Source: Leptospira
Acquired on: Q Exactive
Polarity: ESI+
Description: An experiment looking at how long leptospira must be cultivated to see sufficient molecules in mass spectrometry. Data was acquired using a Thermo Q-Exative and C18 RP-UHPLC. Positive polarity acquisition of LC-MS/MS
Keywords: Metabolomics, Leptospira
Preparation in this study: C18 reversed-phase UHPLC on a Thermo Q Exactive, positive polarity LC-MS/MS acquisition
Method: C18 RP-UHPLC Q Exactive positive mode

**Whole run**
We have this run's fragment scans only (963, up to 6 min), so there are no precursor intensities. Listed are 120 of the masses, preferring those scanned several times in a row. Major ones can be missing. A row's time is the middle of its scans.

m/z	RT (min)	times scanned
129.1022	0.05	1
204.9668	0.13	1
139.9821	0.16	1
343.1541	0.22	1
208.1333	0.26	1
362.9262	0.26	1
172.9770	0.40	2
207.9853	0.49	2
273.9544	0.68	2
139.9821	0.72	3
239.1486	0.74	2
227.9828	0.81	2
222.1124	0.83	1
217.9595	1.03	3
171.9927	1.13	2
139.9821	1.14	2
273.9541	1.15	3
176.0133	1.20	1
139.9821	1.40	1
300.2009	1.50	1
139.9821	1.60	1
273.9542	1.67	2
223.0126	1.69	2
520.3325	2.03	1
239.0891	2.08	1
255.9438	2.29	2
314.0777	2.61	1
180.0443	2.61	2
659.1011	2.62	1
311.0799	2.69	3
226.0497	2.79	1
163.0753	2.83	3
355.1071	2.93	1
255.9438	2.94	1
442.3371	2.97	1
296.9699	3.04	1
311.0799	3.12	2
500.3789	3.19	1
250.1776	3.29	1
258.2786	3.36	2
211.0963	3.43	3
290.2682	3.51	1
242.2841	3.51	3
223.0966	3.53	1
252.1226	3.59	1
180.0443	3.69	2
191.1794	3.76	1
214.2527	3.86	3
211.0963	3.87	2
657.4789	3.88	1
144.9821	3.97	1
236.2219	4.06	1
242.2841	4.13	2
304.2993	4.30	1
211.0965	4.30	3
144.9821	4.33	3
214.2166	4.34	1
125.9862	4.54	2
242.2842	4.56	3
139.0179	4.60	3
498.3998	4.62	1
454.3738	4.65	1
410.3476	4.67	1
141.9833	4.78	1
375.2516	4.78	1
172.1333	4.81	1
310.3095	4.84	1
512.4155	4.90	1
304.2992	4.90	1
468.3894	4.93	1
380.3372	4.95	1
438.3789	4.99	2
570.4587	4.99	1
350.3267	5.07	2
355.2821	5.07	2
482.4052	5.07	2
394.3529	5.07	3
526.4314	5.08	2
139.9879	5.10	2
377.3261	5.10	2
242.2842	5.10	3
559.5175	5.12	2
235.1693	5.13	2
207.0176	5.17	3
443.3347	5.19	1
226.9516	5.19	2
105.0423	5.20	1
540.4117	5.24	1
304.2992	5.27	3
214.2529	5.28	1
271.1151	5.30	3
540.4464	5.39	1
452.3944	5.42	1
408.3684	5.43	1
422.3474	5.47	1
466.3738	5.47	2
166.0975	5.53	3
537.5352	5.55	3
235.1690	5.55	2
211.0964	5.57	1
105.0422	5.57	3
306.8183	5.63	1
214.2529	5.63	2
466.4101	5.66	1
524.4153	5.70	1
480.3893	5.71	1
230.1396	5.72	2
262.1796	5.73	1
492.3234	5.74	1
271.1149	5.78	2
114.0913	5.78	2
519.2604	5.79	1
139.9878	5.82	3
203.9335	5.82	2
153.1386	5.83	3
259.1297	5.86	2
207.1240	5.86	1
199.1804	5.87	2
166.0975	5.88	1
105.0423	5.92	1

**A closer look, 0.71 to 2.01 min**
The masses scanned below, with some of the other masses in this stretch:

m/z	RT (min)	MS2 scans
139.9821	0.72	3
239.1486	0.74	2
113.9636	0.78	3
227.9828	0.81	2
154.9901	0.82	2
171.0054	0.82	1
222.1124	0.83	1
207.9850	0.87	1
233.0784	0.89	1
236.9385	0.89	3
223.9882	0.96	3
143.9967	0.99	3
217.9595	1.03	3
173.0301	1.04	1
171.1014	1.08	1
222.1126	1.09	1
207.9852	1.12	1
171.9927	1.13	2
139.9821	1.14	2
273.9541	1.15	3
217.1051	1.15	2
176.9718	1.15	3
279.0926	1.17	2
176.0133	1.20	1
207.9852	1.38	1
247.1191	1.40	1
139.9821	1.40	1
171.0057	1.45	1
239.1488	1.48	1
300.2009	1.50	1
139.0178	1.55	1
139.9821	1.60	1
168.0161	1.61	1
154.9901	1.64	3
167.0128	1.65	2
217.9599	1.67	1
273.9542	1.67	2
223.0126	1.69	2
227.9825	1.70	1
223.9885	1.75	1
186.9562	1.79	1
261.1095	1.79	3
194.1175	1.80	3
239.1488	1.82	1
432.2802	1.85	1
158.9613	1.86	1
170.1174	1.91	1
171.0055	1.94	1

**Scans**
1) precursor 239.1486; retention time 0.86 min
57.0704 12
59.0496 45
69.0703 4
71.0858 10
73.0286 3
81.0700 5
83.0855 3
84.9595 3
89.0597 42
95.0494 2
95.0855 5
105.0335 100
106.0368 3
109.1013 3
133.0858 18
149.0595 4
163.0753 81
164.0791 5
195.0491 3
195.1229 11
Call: [M+H]+ of C10H22O6; best candidate, uncertain: pentaethylene glycol, OCCOCCOCCOCCOCCO. Confidence 0.53. Class: Organooxygen compounds.
Annotated peaks: 57.0704 C4H9+; 59.0496 C3H7O+; 71.0858 C5H11+; 81.0700 C6H9+; 89.0597 C4H9O2+; 95.0855 C7H11+; 105.0335 C7H5O+; 133.0858 C6H13O3+; 195.1229 C8H19O5+ loss of C2H4O
Structure candidates for C10H22O6 [M+H]+, most likely first: pentaethylene glycol, OCCOCCOCCOCCOCCO: 0.53; other: 0.47

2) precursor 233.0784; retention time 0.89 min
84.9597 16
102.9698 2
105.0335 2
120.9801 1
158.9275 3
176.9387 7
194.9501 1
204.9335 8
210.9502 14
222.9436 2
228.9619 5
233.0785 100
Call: Reads as inorganic or metal-containing ion. Confidence 0.80.

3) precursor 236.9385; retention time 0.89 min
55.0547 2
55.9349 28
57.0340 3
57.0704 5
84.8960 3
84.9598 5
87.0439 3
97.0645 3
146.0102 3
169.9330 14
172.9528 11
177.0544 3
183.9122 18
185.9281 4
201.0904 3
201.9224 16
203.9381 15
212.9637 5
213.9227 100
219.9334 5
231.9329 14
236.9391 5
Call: Reads as inorganic or metal-containing ion. Confidence 0.80.

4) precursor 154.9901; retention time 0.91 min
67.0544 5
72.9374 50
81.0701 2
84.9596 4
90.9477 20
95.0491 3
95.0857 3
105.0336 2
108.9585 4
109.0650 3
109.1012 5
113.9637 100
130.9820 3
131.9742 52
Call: Reads as inorganic or metal-containing ion. Confidence 0.80.

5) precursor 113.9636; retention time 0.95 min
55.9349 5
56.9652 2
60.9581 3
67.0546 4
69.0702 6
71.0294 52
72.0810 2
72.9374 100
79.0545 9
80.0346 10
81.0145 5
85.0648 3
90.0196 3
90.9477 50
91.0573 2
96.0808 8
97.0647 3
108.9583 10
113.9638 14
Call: Reads as iron adduct ion (FeC2H4NO+). Confidence 0.97.

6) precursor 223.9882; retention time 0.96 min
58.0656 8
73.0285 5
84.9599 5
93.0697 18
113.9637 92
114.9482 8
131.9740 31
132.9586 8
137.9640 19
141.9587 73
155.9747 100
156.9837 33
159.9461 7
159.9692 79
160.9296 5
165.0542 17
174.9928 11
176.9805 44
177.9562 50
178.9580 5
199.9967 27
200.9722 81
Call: Reads as inorganic or metal-containing ion. Confidence 0.80.

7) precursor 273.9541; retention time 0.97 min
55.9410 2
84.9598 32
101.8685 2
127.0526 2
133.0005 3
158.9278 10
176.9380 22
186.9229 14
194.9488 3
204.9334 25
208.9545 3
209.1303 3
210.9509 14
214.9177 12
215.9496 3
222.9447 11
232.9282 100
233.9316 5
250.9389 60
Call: Reads as inorganic or metal-containing ion. Confidence 0.80.

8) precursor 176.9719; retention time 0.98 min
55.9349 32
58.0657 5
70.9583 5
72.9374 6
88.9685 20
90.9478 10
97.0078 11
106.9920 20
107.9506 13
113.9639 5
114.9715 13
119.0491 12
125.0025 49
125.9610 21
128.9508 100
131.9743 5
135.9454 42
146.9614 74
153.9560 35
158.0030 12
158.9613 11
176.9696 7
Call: Reads as inorganic or metal-containing ion. Confidence 0.80.

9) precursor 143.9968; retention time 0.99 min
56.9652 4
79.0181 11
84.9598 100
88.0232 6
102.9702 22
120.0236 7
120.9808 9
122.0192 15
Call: Reads as inorganic or metal-containing ion. A better scan would help confirm this. Confidence 0.77.

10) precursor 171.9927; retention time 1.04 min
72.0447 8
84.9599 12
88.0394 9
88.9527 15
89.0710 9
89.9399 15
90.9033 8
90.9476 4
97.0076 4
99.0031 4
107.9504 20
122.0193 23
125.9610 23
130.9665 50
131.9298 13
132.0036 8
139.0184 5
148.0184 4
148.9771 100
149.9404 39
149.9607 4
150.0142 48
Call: Reads as inorganic or metal-containing ion. Confidence 0.80.

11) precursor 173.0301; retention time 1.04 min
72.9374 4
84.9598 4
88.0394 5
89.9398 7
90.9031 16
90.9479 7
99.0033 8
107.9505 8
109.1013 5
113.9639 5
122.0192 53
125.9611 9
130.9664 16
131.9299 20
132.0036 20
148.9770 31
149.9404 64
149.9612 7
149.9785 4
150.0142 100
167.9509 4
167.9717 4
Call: Reads as inorganic or metal-containing ion. Confidence 0.80.

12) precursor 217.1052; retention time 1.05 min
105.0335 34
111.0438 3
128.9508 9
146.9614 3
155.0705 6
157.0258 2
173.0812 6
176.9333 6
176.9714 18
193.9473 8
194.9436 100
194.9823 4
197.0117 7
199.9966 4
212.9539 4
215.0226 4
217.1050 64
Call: Ion formula probably C9H14N4NaO+. This spectrum alone may not be enough to confirm it. Some main peaks are unassigned, so the spectrum may be mixed.

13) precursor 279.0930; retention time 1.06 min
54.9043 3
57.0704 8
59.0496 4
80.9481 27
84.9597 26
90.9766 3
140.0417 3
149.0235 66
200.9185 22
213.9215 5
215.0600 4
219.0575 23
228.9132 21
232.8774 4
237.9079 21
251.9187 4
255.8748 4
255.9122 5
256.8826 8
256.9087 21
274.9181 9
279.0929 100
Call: Ion formula probably C18H16OP+. A better scan would help confirm this. Some main peaks are unassigned, so the spectrum may be mixed.

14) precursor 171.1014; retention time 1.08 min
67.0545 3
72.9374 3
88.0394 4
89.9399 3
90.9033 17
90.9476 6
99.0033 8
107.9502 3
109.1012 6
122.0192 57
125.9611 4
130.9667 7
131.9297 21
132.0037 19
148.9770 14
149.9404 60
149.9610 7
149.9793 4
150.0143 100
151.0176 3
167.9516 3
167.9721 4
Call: Ion formula probably C9H15O3+. This spectrum alone may not be enough to confirm it. Some main peaks are unassigned, so the spectrum may be mixed.

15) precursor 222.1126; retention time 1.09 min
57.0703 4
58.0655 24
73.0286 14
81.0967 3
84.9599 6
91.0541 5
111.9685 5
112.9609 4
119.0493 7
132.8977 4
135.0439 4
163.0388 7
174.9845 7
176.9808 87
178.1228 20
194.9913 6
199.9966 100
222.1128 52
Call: Ion formula probably C12H16NO3+. Some main peaks are unassigned, so the spectrum may be mixed.

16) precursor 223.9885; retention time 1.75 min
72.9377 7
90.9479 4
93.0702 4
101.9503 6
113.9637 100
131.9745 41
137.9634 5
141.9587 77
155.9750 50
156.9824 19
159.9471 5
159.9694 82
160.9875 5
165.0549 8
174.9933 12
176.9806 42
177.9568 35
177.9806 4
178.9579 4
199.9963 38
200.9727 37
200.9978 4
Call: Reads as inorganic or metal-containing ion. Confidence 0.80.

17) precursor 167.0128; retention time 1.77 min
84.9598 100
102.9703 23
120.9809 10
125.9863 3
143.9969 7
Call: Reads as inorganic or metal-containing ion. Confidence 0.80.

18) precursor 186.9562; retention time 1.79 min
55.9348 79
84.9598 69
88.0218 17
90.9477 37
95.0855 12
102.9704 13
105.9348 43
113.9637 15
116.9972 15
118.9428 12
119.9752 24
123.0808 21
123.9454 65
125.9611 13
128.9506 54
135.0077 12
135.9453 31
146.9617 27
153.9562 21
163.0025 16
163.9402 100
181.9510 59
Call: Reads as inorganic or metal-containing ion. Confidence 0.80.

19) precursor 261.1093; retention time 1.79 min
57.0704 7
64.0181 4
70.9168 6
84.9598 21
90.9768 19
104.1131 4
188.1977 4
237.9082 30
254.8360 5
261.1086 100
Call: The ion is C13H18NaO4+. Another ion of the same compound would help confirm this.

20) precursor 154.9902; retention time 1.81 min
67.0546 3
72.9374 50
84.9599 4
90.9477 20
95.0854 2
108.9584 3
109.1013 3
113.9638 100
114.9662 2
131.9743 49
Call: Reads as inorganic or metal-containing ion. Confidence 0.80.

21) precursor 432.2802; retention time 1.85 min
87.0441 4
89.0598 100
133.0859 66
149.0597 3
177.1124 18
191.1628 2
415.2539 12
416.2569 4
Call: [M+NH4]+ of C18H38O10, probably Nonaethylene glycol, OCCOCCOCCOCCOCCOCCOCCOCCOCCO. Confidence 0.88.
Annotated peaks: 87.0441 C4H7O2+; 89.0598 C4H9O2+; 133.0859 C6H13O3+; 177.1124 C8H17O4+; 415.2539 C18H39O10+ loss of NH3
Structure candidates for C18H38O10 [M+NH4]+, most likely first: Nonaethylene glycol, OCCOCCOCCOCCOCCOCCOCCOCCOCCO: 0.88; other: 0.12

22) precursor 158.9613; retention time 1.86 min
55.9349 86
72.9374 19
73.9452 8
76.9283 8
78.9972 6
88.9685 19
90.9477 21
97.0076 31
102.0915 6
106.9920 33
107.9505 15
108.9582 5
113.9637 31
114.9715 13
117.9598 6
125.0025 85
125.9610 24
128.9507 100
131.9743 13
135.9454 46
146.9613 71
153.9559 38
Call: Reads as salt cluster ion. Confidence 0.80.

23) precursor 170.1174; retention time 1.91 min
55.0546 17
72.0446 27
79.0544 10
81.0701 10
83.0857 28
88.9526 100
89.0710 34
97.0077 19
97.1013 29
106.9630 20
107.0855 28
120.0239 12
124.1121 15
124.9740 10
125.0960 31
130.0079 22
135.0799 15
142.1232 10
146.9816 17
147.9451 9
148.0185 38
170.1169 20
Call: The ion is C9H16NO2+. Some main peaks are unassigned, so the spectrum may be mixed.

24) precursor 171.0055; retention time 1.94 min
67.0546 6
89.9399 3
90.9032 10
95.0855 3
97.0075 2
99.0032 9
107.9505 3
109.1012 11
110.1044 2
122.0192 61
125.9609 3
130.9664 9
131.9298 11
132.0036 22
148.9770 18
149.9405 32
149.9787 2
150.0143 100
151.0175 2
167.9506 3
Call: No confident formula. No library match.

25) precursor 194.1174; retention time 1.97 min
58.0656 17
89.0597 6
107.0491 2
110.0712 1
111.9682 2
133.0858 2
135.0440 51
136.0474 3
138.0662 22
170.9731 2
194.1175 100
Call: [M]+ of C11H16NO2; best candidate, uncertain: (4-carboxyphenyl)methyl-trimethylazanium, C[N+](C)(C)Cc1ccc(C(=O)O)cc1. Confidence 0.55.
Annotated peaks: 58.0656 C3H8N+; 135.0440 C8H7O2+ loss of C3H9N; 194.1175 C11H16NO2+ precursor
Structure candidates for C11H16NO2 [M]+, most likely first: (4-carboxyphenyl)methyl-trimethylazanium, C[N+](C)(C)Cc1ccc(C(=O)O)cc1: 0.55; (3-carboxyphenyl)methyl-trimethylazanium, C[N+](C)(C)Cc1cccc(C(=O)O)c1: 0.06; other: 0.39

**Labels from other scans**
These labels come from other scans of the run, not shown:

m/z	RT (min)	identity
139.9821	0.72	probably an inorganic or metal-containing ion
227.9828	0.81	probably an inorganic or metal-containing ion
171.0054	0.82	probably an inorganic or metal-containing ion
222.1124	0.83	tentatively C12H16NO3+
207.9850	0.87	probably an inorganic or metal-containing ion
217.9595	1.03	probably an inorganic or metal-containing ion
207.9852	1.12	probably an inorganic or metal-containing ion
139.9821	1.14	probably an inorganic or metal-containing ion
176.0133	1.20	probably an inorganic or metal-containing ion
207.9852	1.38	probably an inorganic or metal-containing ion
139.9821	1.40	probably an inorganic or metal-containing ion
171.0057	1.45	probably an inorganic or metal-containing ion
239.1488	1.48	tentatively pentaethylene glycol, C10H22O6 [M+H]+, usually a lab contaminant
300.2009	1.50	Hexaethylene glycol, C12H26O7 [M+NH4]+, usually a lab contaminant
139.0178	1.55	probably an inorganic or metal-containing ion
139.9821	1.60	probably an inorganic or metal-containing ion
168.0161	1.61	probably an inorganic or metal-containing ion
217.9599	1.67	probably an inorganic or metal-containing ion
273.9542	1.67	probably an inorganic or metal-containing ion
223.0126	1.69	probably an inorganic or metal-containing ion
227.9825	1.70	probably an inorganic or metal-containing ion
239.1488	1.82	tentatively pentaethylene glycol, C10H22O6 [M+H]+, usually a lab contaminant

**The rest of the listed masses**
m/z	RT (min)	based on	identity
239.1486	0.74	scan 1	tentatively pentaethylene glycol, C10H22O6 [M+H]+, usually a lab contaminant
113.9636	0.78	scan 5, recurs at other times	probably an iron adduct ion (perhaps background, or a peak's tail)
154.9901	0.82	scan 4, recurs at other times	probably an inorganic or metal-containing ion (perhaps background, or a peak's tail)
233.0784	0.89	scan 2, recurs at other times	probably an inorganic or metal-containing ion (perhaps background, or a peak's tail)
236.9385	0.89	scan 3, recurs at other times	probably an inorganic or metal-containing ion (perhaps background, or a peak's tail)
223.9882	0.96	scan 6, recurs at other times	probably an inorganic or metal-containing ion (perhaps background, or a peak's tail)
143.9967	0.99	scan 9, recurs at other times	probably an inorganic or metal-containing ion (perhaps background, or a peak's tail)
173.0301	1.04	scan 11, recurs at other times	probably an inorganic or metal-containing ion (perhaps background, or a peak's tail)
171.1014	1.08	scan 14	tentatively C9H15O3+ (the spectrum may be mixed)
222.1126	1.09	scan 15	tentatively C12H16NO3+ (the spectrum may be mixed)
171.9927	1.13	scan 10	probably an inorganic or metal-containing ion
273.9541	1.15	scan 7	probably an inorganic or metal-containing ion
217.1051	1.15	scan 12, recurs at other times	tentatively C9H14N4NaO+ (the spectrum may be mixed) (perhaps background, or a peak's tail)
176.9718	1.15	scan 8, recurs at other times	probably an inorganic or metal-containing ion (perhaps background, or a peak's tail)
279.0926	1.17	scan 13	tentatively C18H16OP+ (the spectrum may be mixed)
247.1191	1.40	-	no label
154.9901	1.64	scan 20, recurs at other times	probably an inorganic or metal-containing ion (perhaps background, or a peak's tail)
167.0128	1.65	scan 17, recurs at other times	probably an inorganic or metal-containing ion (perhaps background, or a peak's tail)
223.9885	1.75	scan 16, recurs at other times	probably an inorganic or metal-containing ion (perhaps background, or a peak's tail)
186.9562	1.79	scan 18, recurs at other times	probably an inorganic or metal-containing ion (perhaps background, or a peak's tail)
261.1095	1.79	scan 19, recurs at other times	probably C13H18NaO4+ (perhaps background, or a peak's tail)
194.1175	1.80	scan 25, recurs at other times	tentatively (4-carboxyphenyl)methyl-trimethylazanium, C11H16NO2 [M]+, usually a lab contaminant (perhaps background, or a peak's tail)
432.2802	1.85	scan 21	likely Nonaethylene glycol, C18H38O10 [M+NH4]+, usually a lab contaminant
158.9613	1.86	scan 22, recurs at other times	probably a salt cluster ion (perhaps background, or a peak's tail)
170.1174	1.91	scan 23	probably C9H16NO2+ (the spectrum may be mixed)
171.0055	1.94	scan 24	no label